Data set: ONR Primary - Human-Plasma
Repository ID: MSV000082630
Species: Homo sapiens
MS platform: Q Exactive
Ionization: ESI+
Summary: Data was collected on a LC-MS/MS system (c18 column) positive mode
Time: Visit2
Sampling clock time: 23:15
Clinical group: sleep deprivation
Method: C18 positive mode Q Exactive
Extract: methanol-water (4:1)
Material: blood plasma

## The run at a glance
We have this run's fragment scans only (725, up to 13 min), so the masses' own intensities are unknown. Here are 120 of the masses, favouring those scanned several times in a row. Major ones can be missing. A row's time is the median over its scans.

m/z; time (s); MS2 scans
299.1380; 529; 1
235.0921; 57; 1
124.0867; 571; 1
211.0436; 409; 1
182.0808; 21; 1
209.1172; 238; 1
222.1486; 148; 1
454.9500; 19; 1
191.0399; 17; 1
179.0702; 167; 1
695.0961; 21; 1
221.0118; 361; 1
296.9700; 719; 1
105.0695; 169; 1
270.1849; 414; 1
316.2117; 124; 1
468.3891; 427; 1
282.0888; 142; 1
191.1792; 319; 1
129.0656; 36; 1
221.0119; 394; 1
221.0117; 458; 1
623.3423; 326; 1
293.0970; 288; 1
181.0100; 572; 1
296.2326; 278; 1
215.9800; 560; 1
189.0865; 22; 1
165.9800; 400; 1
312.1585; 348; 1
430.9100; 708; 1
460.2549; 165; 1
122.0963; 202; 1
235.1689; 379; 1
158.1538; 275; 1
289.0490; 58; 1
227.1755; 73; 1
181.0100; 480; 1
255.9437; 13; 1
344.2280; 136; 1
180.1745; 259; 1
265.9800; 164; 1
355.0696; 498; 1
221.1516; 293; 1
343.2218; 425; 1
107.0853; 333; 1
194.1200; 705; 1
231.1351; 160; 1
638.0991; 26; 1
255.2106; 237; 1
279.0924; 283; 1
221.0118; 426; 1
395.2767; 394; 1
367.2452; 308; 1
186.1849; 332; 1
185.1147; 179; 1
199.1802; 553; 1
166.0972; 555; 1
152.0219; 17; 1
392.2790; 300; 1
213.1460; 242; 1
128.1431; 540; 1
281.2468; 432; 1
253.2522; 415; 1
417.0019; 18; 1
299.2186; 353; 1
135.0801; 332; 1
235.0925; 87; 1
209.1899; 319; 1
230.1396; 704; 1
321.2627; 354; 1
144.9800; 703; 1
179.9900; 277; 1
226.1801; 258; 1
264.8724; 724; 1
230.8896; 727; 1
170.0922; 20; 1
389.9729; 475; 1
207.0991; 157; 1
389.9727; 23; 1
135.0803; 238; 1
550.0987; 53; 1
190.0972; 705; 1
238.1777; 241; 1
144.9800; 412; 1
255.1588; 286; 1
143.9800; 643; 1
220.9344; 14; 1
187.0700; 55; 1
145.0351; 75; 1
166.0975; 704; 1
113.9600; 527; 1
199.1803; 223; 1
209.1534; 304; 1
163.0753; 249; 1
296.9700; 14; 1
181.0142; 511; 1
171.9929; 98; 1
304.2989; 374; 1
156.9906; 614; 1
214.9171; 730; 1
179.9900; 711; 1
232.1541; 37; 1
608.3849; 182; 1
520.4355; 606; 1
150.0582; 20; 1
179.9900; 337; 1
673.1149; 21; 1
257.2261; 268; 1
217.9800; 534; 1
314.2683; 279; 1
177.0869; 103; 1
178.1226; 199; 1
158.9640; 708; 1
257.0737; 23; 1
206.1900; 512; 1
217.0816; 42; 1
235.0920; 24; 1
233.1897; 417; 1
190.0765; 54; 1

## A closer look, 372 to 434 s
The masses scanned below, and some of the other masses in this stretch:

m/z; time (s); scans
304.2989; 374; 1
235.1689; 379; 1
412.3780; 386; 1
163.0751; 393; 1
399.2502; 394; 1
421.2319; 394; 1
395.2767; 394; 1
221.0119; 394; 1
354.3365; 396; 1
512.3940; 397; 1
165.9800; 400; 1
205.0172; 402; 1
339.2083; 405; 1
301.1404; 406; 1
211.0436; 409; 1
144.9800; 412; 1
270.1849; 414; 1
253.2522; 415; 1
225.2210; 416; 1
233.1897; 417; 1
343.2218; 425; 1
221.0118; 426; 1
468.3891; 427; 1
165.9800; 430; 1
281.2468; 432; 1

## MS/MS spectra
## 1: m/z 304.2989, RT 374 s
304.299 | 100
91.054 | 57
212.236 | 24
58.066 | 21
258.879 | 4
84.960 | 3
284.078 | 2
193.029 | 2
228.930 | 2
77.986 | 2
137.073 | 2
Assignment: [M]+ of C21H38N: Benzododecinium, CCCCCCCCCCCC[N+](C)(C)Cc1ccccc1, or an isomer much like it. (p = 0.96).
Annotated peaks:
- 304.299 C21H38N+ (precursor)
- 212.236 C14H30N+
- 91.054 C7H7+
- 58.066 C3H8N+

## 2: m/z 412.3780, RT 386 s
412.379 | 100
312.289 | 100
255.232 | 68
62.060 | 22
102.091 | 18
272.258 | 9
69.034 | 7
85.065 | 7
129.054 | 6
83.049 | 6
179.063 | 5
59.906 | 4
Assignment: Likely formula C25H49NO3 ([M+H]+, ion C25H50NO3+). (p = 0.88).
Structure candidates for C25H49NO3 [M+H]+, most likely first:
- 18% CCCCCCCCCCCCCC(=O)OCCN1C(C)(C)CC(O)CC1(C)C (in silico)
- 82% none of these
Annotated peaks:
- 412.379 C25H50NO3+ (precursor)
- 312.289 C19H38NO2+
- 272.258 C16H34NO2+
- 255.232 C16H31O2+
- 129.054 C6H9O3+
- 102.091 C5H12NO+
- 85.065 C5H9O+
- 83.049 C5H7O+
- 69.034 C4H5O+
- 62.060 C2H8NO+

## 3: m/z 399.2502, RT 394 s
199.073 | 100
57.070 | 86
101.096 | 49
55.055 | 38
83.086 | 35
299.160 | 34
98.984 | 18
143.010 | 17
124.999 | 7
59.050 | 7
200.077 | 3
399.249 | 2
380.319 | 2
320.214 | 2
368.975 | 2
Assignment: Tri(butoxyethyl)phosphate, CCCCOCCOP(=O)(OCCOCCCC)OCCOCCCC; C18H39O7P, [M+H]+. No standard was run. (p = 0.97).
Structure candidates for C18H39O7P [M+H]+, most likely first:
- 97% Tri(butoxyethyl)phosphate, CCCCOCCOP(=O)(OCCOCCCC)OCCOCCCC
- 3% none of these
Annotated peaks:
- 399.249 C18H40O7P+ (precursor)
- 199.073 C6H16O5P+
- 143.010 C2H8O5P+
- 124.999 C2H6O4P+
- 101.096 C6H13O+ (piece *CCOCCCC)
- 98.984 H4O4P+
- 83.086 C6H11+
- 59.050 C3H7O+
- 57.070 C4H9+ (piece *CCCC)
- 55.055 C4H7+

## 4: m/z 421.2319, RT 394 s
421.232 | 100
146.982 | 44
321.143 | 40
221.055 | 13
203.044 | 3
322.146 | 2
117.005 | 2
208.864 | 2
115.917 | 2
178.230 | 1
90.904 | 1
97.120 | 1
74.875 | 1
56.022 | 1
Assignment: Comes out with scan 3, and the two masses fit one molecule, C18H39O7P, as [M+H]+ there and [M+Na]+ here. That would make the ion C18H39NaO7P+.
Structure candidates for C18H39O7P [M+Na]+, most likely first:
- 17% Tri(butoxyethyl)phosphate, CCCCOCCOP(=O)(OCCOCCCC)OCCOCCCC
- 83% none of these
Annotated peaks:
- 421.232 C18H39NaO7P+ (precursor)
- 321.143 C12H27NaO6P+
- 221.055 C6H15NaO5P+
- 203.044 C6H13NaO4P+
- 146.982 C2H5NaO4P+

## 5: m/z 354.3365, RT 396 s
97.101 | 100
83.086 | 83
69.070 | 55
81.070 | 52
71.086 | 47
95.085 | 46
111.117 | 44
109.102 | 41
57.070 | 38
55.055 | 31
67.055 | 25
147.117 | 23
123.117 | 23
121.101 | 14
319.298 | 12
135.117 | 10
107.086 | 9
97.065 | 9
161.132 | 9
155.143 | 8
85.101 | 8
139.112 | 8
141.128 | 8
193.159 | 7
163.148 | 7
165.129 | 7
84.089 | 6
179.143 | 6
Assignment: The ion is C22H44NO2+. (p = 1.00).
Annotated peaks:
- 319.298 C22H39O+
- 193.159 C13H21O+
- 179.143 C12H19O+
- 163.148 C12H19+
- 161.132 C12H17+
- 155.143 C10H19O+
- 147.117 C11H15+
- 141.128 C9H17O+
- 139.112 C9H15O+
- 135.117 C10H15+
- 123.117 C9H15+
- 121.101 C9H13+
- 111.117 C8H15+
- 109.102 C8H13+
- 107.086 C8H11+
- 97.101 C7H13+
- 97.065 C6H9O+
- 95.085 C7H11+
- 85.101 C6H13+
- 83.086 C6H11+
- 81.070 C6H9+
- 71.086 C5H11+
- 69.070 C5H9+
- 67.055 C5H7+
- 57.070 C4H9+
- 55.055 C4H7+

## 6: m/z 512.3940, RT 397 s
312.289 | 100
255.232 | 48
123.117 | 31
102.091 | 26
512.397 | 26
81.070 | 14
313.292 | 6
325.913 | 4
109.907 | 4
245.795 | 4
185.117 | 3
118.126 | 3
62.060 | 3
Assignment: Ion formula probably C29H54NO6+. (p = 0.77).
Annotated peaks:
- 512.397 C29H54NO6+ (precursor)
- 312.289 C19H38NO2+
- 255.232 C16H31O2+
- 123.117 C9H15+
- 102.091 C5H12NO+
- 81.070 C6H9+

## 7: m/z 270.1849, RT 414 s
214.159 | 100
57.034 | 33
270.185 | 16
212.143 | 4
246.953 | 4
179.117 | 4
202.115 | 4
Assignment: Likely formula C18H23NO ([M+H]+, ion C18H24NO+). (p = 0.95).
Annotated peaks:
- 270.185 C18H24NO+ (precursor)
- 214.159 C15H20N+
- 212.143 C15H18N+
- 57.034 C3H5O+

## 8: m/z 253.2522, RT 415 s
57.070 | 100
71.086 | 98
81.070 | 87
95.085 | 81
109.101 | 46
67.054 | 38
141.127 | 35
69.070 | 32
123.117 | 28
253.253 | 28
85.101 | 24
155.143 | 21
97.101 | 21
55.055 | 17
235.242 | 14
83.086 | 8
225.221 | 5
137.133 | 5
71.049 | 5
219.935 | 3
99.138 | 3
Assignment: The ion is C17H33O+. (p = 1.00). Likely class: Fatty Acyls.
Annotated peaks:
- 253.253 C17H33O+ (precursor)
- 235.242 C17H31+
- 225.221 C15H29O+
- 155.143 C10H19O+
- 141.127 C9H17O+
- 137.133 C10H17+
- 123.117 C9H15+
- 109.101 C8H13+
- 97.101 C7H13+
- 95.085 C7H11+
- 85.101 C6H13+
- 83.086 C6H11+
- 81.070 C6H9+
- 71.086 C5H11+
- 71.049 C4H7O+
- 69.070 C5H9+
- 67.054 C5H7+
- 57.070 C4H9+
- 55.055 C4H7+

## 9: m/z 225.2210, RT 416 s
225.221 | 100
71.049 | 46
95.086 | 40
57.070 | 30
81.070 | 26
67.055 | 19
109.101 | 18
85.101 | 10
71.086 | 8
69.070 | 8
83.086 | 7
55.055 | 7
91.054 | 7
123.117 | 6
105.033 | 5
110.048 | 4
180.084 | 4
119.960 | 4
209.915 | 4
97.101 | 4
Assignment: The ion is C15H29O+. (p = 1.00).
Annotated peaks:
- 225.221 C15H29O+ (precursor)
- 123.117 C9H15+
- 109.101 C8H13+
- 97.101 C7H13+
- 95.086 C7H11+
- 85.101 C6H13+
- 83.086 C6H11+
- 81.070 C6H9+
- 71.086 C5H11+
- 71.049 C4H7O+
- 69.070 C5H9+
- 67.055 C5H7+
- 57.070 C4H9+
- 55.055 C4H7+

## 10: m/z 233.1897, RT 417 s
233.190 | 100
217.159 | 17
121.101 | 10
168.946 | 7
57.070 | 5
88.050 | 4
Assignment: The ion is C16H25O+. (p = 0.95).
Annotated peaks:
- 233.190 C16H25O+ (precursor)
- 217.159 C15H21O+
- 121.101 C9H13+
- 57.070 C4H9+

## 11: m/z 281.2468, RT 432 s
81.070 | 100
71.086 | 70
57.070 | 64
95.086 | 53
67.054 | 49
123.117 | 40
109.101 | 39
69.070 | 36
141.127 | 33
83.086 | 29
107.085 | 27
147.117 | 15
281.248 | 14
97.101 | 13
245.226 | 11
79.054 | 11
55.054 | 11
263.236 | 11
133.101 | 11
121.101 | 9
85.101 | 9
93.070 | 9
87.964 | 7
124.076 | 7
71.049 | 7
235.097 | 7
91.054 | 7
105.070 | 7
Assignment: The ion is C18H33O2+. (p = 1.00).
Annotated peaks:
- 281.248 C18H33O2+ (precursor)
- 263.236 C18H31O+
- 245.226 C18H29+
- 147.117 C11H15+
- 141.127 C9H17O+
- 133.101 C10H13+
- 123.117 C9H15+
- 121.101 C9H13+
- 109.101 C8H13+
- 107.085 C8H11+
- 105.070 C8H9+
- 97.101 C7H13+
- 95.086 C7H11+
- 93.070 C7H9+
- 91.054 C7H7+
- 85.101 C6H13+
- 83.086 C6H11+
- 81.070 C6H9+
- 79.054 C6H7+
- 71.086 C5H11+
- 71.049 C4H7O+
- 69.070 C5H9+
- 67.054 C5H7+
- 57.070 C4H9+
- 55.054 C4H7+

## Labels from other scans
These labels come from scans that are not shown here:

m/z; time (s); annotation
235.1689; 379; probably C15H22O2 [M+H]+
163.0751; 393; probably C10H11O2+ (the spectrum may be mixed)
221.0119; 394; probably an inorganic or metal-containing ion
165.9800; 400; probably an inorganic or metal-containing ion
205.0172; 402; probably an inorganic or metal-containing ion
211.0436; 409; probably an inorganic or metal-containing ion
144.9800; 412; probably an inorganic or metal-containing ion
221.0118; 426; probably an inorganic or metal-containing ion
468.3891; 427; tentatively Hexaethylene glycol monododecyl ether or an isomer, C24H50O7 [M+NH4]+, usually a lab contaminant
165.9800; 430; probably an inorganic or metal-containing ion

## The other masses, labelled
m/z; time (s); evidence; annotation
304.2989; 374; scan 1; Benzododecinium or an isomer, C21H38N [M]+, usually a lab contaminant
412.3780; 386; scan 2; probably C25H49NO3 [M+H]+
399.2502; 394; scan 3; Tri(butoxyethyl)phosphate, C18H39O7P [M+H]+, usually a lab contaminant
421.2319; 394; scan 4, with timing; probably [M+Na]+ of the molecule that gives 399.2502 (Tri(butoxyethyl)phosphate), usually a lab contaminant
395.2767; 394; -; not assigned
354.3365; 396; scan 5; C22H44NO2+
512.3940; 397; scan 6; tentatively C29H54NO6+
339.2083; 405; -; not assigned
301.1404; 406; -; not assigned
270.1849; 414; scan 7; probably C18H23NO [M+H]+
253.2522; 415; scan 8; C17H33O+
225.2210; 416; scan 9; C15H29O+
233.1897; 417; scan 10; C16H25O+
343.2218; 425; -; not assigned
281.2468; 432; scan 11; C18H33O2+

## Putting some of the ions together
- At 394 s, 2 masses probably come from one molecule, Tri(butoxyethyl)phosphate (C18H39O7P), usually a lab contaminant: 399.2502 [M+H]+ and 421.2319 [M+Na]+.